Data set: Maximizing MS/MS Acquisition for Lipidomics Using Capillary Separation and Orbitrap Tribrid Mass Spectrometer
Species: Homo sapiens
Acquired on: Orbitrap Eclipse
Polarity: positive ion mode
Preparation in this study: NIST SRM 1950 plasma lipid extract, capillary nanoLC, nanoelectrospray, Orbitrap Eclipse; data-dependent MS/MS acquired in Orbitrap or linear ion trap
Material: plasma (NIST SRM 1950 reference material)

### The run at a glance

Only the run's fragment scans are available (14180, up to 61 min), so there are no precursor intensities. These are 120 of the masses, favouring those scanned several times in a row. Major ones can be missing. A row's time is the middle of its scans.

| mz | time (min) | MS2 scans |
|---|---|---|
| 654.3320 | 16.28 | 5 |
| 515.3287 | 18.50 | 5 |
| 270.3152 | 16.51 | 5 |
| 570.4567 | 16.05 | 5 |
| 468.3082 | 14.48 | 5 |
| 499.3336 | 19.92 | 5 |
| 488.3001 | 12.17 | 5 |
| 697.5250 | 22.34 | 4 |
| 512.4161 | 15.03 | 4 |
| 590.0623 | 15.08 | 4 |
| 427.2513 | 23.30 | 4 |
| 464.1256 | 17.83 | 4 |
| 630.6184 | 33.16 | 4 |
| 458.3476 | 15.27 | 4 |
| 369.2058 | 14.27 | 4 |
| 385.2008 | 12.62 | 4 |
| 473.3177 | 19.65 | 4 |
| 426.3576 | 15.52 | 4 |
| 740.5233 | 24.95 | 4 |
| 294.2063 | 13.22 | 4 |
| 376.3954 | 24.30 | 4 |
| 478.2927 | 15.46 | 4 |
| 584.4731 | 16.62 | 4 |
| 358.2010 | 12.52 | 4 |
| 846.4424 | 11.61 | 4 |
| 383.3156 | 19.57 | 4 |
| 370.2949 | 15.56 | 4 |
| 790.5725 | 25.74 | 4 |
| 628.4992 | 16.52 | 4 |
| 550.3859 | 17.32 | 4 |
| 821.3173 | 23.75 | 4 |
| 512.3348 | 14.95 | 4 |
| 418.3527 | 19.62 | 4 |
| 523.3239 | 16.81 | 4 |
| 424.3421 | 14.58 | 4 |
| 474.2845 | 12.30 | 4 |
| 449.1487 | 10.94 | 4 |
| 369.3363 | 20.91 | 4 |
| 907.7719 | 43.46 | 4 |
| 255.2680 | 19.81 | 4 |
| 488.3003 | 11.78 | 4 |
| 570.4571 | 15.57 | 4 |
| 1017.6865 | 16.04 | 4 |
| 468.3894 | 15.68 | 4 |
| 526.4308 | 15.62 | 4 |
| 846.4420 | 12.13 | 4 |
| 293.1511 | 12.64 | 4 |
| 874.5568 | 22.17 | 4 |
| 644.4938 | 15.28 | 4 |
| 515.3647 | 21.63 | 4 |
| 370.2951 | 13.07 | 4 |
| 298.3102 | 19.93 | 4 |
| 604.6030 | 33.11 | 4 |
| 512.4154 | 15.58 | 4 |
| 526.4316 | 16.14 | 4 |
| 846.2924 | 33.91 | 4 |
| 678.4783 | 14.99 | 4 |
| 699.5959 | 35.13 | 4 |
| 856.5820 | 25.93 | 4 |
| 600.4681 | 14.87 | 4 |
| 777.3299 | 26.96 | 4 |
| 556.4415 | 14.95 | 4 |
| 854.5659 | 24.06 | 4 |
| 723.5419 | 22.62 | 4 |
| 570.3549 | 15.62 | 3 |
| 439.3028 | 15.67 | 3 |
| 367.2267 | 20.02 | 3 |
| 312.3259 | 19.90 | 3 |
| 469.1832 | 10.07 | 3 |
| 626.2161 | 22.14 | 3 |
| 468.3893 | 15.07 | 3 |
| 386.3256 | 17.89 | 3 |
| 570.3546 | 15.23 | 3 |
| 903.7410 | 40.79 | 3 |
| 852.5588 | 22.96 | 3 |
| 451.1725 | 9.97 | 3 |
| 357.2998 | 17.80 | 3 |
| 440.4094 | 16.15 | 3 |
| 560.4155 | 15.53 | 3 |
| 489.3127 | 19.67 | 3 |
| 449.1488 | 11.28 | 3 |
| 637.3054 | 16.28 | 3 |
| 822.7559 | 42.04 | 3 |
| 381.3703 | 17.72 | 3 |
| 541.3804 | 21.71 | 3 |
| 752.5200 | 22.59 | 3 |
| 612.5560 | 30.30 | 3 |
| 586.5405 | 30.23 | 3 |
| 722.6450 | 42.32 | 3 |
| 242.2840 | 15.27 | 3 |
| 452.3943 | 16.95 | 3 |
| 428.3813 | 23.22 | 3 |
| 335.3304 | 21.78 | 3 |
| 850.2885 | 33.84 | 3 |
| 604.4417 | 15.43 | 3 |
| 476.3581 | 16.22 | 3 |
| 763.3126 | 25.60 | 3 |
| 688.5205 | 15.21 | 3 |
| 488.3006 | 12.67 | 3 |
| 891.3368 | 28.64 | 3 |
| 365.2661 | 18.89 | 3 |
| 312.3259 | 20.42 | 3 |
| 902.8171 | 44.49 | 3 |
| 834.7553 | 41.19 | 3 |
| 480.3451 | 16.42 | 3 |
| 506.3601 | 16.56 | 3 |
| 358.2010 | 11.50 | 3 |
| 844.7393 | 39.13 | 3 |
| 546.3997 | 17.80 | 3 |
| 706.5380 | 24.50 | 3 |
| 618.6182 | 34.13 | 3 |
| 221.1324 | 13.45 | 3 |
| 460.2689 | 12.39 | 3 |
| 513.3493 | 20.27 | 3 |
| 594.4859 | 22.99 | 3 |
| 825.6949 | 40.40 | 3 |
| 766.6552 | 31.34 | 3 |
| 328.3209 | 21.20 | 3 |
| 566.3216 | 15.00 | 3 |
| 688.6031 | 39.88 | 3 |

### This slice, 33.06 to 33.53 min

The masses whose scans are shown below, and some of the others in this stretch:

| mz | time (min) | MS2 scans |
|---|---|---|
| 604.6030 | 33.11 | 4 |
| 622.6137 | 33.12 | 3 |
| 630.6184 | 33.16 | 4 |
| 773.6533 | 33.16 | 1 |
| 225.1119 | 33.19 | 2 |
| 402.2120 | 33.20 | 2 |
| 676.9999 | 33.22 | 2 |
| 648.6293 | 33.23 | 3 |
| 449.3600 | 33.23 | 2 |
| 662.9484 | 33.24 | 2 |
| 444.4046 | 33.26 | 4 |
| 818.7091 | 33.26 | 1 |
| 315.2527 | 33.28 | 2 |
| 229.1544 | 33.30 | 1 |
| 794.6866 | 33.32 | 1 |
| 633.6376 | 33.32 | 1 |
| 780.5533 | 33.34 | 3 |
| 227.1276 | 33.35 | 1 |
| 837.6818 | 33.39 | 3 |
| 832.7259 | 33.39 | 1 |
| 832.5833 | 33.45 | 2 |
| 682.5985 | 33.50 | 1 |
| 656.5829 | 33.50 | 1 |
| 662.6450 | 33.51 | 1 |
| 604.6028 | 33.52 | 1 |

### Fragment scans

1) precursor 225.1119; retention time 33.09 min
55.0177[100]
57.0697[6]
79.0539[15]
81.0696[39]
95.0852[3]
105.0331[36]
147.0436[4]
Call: The ion is C12H17O4+. Estimated probability 0.99.
Peak assignments: 147.0436 = C9H7O2+ | 105.0331 = C7H5O+ loss of C5H12O3 | 81.0696 = C6H9+ loss of C6H8O4 | 79.0539 = C6H7+ loss of C6H10O4 | 57.0697 = C4H9+ loss of C8H8O4 | 55.0177 = C3H3O+ loss of C9H14O3

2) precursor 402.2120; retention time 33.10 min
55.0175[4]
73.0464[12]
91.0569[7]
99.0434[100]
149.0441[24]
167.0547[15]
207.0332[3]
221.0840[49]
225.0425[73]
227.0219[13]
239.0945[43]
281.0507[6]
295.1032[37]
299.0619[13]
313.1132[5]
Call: Reads as siloxane background ion. Estimated probability 0.95.

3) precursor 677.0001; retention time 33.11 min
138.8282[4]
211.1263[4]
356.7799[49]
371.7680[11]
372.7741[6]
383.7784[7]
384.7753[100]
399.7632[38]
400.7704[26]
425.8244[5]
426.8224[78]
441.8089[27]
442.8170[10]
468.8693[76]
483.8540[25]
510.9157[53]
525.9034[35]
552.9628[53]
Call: Reads as inorganic or metal-containing ion. Estimated probability 0.80.

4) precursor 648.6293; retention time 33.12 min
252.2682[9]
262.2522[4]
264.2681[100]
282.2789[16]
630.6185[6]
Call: Cer 18:1;O2/24:1, C42H81NO3, [M+H]+; ceramide by its class-specific fragments.
Peak assignments: 630.6185 = C42H80NO2+ loss of H2O | 282.2789 = C18H36NO+ | 264.2681 = C18H34N+ | 252.2682 = C17H34N+

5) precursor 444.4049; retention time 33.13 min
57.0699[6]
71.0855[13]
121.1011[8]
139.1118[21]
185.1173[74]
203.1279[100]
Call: Ion C26H54NO4+, likely [M+NH4]+ of C26H50O4; structure open. Estimated probability 0.96. Likely class: Fatty Acyls.
Candidates for C26H50O4 [M+NH4]+, with the chance of each: bis (2ethylhexyl) sebacate, CCCCC(CC)COC(=O)CCCCCCCCC(=O)OCC(CC)CCCC: 22% | Dioctyl sebacate, CCCCCCCCOC(=O)CCCCCCCCC(=O)OCCCCCCCC: 8% | other: 70%
Peak assignments: 203.1279 = C10H19O4+ | 185.1173 = C10H17O3+ | 139.1118 = C9H15O+ | 121.1011 = C9H13+ | 71.0855 = C5H11+ | 57.0699 = C4H9+

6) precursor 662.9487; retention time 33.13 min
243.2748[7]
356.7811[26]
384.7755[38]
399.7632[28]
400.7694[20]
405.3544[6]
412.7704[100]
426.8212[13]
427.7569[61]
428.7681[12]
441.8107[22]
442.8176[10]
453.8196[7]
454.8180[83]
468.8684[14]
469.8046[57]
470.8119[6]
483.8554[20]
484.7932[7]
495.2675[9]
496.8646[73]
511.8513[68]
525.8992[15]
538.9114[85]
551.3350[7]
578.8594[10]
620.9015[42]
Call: Reads as inorganic or metal-containing ion. Estimated probability 0.80.

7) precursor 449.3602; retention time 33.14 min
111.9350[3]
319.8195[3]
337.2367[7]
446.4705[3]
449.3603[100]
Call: The ion is C26H50NaO4+. Another ion of the same compound would help confirm this.

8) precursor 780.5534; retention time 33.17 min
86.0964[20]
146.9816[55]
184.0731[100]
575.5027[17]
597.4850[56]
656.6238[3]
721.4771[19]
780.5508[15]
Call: The ion is C42H80NNaO8P+. Estimated probability 0.99. Likely class: Glycerophospholipids.
Peak assignments: 780.5508 = precursor | 721.4771 = C39H71NaO8P+ loss of C3H9N | 575.5027 = C37H67O4+ | 146.9816 = C2H5NaO4P+ | 86.0964 = C5H12N+

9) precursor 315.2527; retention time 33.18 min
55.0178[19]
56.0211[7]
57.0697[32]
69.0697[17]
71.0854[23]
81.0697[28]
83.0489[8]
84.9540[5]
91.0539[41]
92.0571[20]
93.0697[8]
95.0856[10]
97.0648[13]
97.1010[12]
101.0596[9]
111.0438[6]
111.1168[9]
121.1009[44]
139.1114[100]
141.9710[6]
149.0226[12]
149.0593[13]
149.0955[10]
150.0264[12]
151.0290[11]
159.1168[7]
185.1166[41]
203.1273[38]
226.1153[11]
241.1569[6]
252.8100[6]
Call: Ion C18H35O4+, likely [M+H]+ of C18H34O4; structure open. Estimated probability 1.00.
Peak assignments: 203.1273 = C10H19O4+ loss of C8H16 | 185.1166 = C10H17O3+ loss of C8H18O | 159.1168 = C12H15+ | 149.0955 = C10H13O+ | 139.1114 = C9H15O+ loss of C9H20O3 | 121.1009 = C9H13+ | 111.1168 = C8H15+ | 111.0438 = C6H7O2+ | 101.0596 = C5H9O2+ | 97.1010 = C7H13+ | 97.0648 = C6H9O+ | 95.0856 = C7H11+ | 93.0697 = C7H9+ | 91.0539 = C7H7+ | 83.0489 = C5H7O+ | 81.0697 = C6H9+ | 71.0854 = C5H11+ | 69.0697 = C5H9+ | 57.0697 = C4H9+ | 55.0178 = C3H3O+

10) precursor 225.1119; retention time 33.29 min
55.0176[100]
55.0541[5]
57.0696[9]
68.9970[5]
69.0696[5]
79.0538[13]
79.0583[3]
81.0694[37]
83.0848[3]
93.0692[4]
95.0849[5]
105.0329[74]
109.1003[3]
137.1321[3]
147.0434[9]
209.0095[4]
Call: Ion C12H17O4+, likely [M+H]+ of C12H16O4; structure open. Estimated probability 0.92.
Candidates for C12H16O4 [M+H]+, with the chance of each: (2-prop-2-enoyloxycyclohexyl) prop-2-enoate, C=CC(=O)OC1CCCCC1OC(=O)C=C: 10% | (4-prop-2-enoyloxycyclohexyl) prop-2-enoate, C=CC(=O)OC1CCC(OC(=O)C=C)CC1: 8% | (3-prop-2-enoyloxycyclohexyl) prop-2-enoate, C=CC(=O)OC1CCCC(OC(=O)C=C)C1: 3% | other: 79%
Peak assignments: 147.0434 = C9H7O2+ | 105.0329 = C7H5O+ loss of C5H12O3 | 95.0849 = C7H11+ loss of C5H6O4 | 81.0694 = C6H9+ loss of C6H8O4 | 79.0538 = C6H7+ loss of C6H10O4 | 69.0696 = C5H9+ loss of C7H8O4 | 68.9970 = C3HO2+ loss of C9H16O2 | 57.0696 = C4H9+ loss of C8H8O4 | 55.0541 = C4H7+ loss of C8H10O4 | 55.0176 = C3H3O+ loss of C9H14O3

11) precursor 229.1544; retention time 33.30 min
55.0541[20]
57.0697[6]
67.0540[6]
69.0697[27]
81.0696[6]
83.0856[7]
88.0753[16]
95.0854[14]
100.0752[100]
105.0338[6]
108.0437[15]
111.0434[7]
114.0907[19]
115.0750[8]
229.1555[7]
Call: Best ion formula, uncertain: C11H21N2O3+. Estimated probability 0.81.
Peak assignments: 229.1555 = precursor | 115.0750 = C6H11O2+ loss of C5H10N2O | 114.0907 = C6H12NO+ loss of C5H9NO2 | 111.0434 = C6H7O2+ loss of C5H14N2O | 108.0437 = C6H6NO+ | 105.0338 = C7H5O+ | 100.0752 = C5H10NO+ loss of C6H11NO2 | 95.0854 = C7H11+ loss of C4H10N2O3 | 88.0753 = C4H10NO+ loss of C7H11NO2 | 83.0856 = C6H11+ loss of C5H10N2O3 | 81.0696 = C6H9+ loss of C5H12N2O3 | 69.0697 = C5H9+ loss of C6H12N2O3 | 67.0540 = C5H7+ loss of C6H14N2O3 | 57.0697 = C4H9+ loss of C7H12N2O3 | 55.0541 = C4H7+ loss of C7H14N2O3

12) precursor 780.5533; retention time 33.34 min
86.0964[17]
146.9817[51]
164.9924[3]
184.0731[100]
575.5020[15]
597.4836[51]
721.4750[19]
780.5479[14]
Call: The ion is C42H80NNaO8P+. Estimated probability 0.99. Likely class: Glycerophospholipids.
Peak assignments: 780.5479 = precursor | 721.4750 = C39H71NaO8P+ loss of C3H9N | 575.5020 = C37H67O4+ | 146.9817 = C2H5NaO4P+ | 86.0964 = C5H12N+

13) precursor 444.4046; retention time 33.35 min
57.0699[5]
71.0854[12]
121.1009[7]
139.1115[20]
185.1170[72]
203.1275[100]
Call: Ion C26H54NO4+, likely [M+NH4]+ of C26H50O4; structure open. Estimated probability 0.96. Likely class: Fatty Acyls.
Candidates for C26H50O4 [M+NH4]+, with the chance of each: bis (2ethylhexyl) sebacate, CCCCC(CC)COC(=O)CCCCCCCCC(=O)OCC(CC)CCCC: 22% | Dioctyl sebacate, CCCCCCCCOC(=O)CCCCCCCCC(=O)OCCCCCCCC: 8% | other: 70%
Peak assignments: 203.1275 = C10H19O4+ | 185.1170 = C10H17O3+ | 139.1115 = C9H15O+ | 121.1009 = C9H13+ | 71.0854 = C5H11+ | 57.0699 = C4H9+

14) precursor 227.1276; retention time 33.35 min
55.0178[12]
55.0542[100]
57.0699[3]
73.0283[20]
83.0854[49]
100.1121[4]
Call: Ion C12H19O4+, likely [M+H]+ of C12H18O4; structure open. Estimated probability 0.98.
Candidates for C12H18O4 [M+H]+, with the chance of each: 1,6-Bis(acryloyloxy)hexane, C=CC(=O)OCCCCCCOC(=O)C=C: 49% | (3-methyl-5-prop-2-enoyloxypentyl) prop-2-enoate, C=CC(=O)OCCC(C)CCOC(=O)C=C: 7% | 2-prop-2-enoyloxyhexyl prop-2-enoate, C=CC(=O)OCC(CCCC)OC(=O)C=C: 4% | 5-prop-2-enoyloxyhexyl prop-2-enoate, C=CC(=O)OCCCCC(C)OC(=O)C=C: 4% | other: 36%
Peak assignments: 83.0854 = C6H11+ loss of C6H8O4 | 73.0283 = C3H5O2+ loss of C9H14O2 | 55.0542 = C4H7+ loss of C8H12O4 | 55.0178 = C3H3O+ loss of C9H16O3

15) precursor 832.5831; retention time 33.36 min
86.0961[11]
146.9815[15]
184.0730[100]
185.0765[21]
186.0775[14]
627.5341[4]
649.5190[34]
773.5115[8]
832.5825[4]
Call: Ion C48H83NO8P+, likely [M+H]+ of C48H82NO8P; structure open. Estimated probability 0.94. Likely class: Glycerophospholipids.
Peak assignments: 832.5825 = precursor | 773.5115 = C45H74O8P+ loss of C3H9N | 649.5190 = C43H69O4+ loss of C5H14NO4P | 627.5341 = C41H71O4+ | 184.0730 = C5H15NO4P+ | 86.0961 = C5H12N+

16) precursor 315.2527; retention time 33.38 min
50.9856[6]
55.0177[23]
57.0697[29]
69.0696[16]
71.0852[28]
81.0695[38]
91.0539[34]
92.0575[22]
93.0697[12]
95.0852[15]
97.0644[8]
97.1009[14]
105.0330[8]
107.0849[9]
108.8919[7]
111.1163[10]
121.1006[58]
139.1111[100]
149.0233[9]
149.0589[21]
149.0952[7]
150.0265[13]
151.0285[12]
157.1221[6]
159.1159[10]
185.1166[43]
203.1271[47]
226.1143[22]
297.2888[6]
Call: [M+H]+ of C18H34O4. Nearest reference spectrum Dibutyl sebacate, CCCCOC(=O)CCCCCCCCC(=O)OCCCC; the fit is partial, so an isomer is as likely.
Peak assignments: 203.1271 = C10H19O4+ loss of C8H16 | 185.1166 = C10H17O3+ loss of C8H18O | 157.1221 = C9H17O2+ loss of C9H18O2 | 149.0952 = C10H13O+ | 139.1111 = C9H15O+ loss of C9H20O3 | 121.1006 = C9H13+ | 111.1163 = C8H15+ | 107.0849 = C8H11+ | 97.1009 = C7H13+ | 97.0644 = C6H9O+ | 95.0852 = C7H11+ | 93.0697 = C7H9+ | 81.0695 = C6H9+ | 69.0696 = C5H9+ | 57.0697 = C4H9+

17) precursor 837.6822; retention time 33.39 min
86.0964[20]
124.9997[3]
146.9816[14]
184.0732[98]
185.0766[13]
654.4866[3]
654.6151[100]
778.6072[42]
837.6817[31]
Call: The ion is C47H95N2NaO6P+. Estimated probability 0.94. Likely class: Sphingolipids.
Peak assignments: 837.6817 = precursor | 778.6072 = C44H86NNaO6P+ loss of C3H9N | 146.9816 = C2H5NaO4P+ | 86.0964 = C5H12N+

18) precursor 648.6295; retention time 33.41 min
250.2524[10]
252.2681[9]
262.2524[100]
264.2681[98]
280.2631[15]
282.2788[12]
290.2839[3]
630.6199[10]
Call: Lipid: Cer 42:2;O2 (C42H81NO3, [M+H]+).
Peak assignments: 282.2788 = C18H36NO+ | 280.2631 = C18H34NO+ | 264.2681 = C18H34N+ | 262.2524 = C18H32N+ | 252.2681 = C17H34N+ | 250.2524 = C17H32N+

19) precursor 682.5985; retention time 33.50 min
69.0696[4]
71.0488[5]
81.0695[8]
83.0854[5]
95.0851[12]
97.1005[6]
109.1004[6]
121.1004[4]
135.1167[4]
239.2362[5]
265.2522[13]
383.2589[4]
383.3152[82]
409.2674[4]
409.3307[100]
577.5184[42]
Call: Ion C41H80NO6+, likely [M+NH4]+ of C41H76O6; structure open. Estimated probability 0.98. Likely class: Glycerolipids.
Peak assignments: 577.5184 = C37H69O4+ loss of C4H11NO2 | 409.3307 = C25H45O4+ | 383.3152 = C23H43O4+ | 265.2522 = C18H33O+ | 239.2362 = C16H31O+ | 121.1004 = C9H13+ | 109.1004 = C8H13+ | 97.1005 = C7H13+ | 95.0851 = C7H11+ | 83.0854 = C6H11+ | 81.0695 = C6H9+ | 71.0488 = C4H7O+ | 69.0696 = C5H9+

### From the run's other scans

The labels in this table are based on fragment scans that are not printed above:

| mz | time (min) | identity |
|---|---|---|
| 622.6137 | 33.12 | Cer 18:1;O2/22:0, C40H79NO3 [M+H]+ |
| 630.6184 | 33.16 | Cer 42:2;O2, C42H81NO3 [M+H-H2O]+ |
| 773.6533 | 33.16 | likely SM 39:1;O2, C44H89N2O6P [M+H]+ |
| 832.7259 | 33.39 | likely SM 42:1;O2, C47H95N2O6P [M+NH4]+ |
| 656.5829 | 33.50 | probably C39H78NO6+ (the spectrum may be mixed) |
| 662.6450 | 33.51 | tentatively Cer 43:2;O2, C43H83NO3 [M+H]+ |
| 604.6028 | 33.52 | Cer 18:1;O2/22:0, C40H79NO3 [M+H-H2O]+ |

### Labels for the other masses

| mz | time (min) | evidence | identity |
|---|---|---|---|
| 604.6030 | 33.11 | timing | probably [M+H-H2O]+ of the molecule that gives 622.6137 (Cer 18:1;O2/22:0) |
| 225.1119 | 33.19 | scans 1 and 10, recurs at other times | probably C12H16O4 [M+H]+ (perhaps background, or a peak's tail) |
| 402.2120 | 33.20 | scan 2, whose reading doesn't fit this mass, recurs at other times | no label (perhaps background, or a peak's tail) |
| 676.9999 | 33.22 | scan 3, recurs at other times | probably an inorganic or metal-containing ion (perhaps background, or a peak's tail) |
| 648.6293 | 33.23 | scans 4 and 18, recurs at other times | Cer 18:1;O2/24:1, C42H81NO3 [M+H]+ (perhaps background, or a peak's tail) |
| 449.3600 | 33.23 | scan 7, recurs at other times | probably C26H50NaO4+ (perhaps background, or a peak's tail) |
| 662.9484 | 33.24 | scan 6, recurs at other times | probably an inorganic or metal-containing ion (perhaps background, or a peak's tail) |
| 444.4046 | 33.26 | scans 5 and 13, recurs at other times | probably C26H50O4 [M+NH4]+ (perhaps background, or a peak's tail) |
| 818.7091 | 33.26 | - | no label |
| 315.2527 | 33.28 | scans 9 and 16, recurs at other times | tentatively Dibutyl sebacate or an isomer, C18H34O4 [M+H]+, usually a lab contaminant (perhaps background, or a peak's tail) |
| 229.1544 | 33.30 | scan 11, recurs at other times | tentatively C11H21N2O3+ (perhaps background, or a peak's tail) |
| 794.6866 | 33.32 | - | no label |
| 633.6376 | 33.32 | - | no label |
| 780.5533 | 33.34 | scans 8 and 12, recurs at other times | C42H80NNaO8P+ (perhaps background, or a peak's tail) |
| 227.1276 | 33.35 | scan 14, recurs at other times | probably C12H18O4 [M+H]+ (perhaps background, or a peak's tail) |
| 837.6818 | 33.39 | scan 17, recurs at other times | C47H95N2NaO6P+ (perhaps background, or a peak's tail) |
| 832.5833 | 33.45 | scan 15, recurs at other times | probably C48H82NO8P [M+H]+ (perhaps background, or a peak's tail) |
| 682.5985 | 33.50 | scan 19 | probably C41H76O6 [M+NH4]+ |

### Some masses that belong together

- At 33.12 min, 2 masses probably come from one molecule, Cer 18:1;O2/22:0 (C40H79NO3): 622.6137 [M+H]+ and 604.6030 [M+H-H2O]+.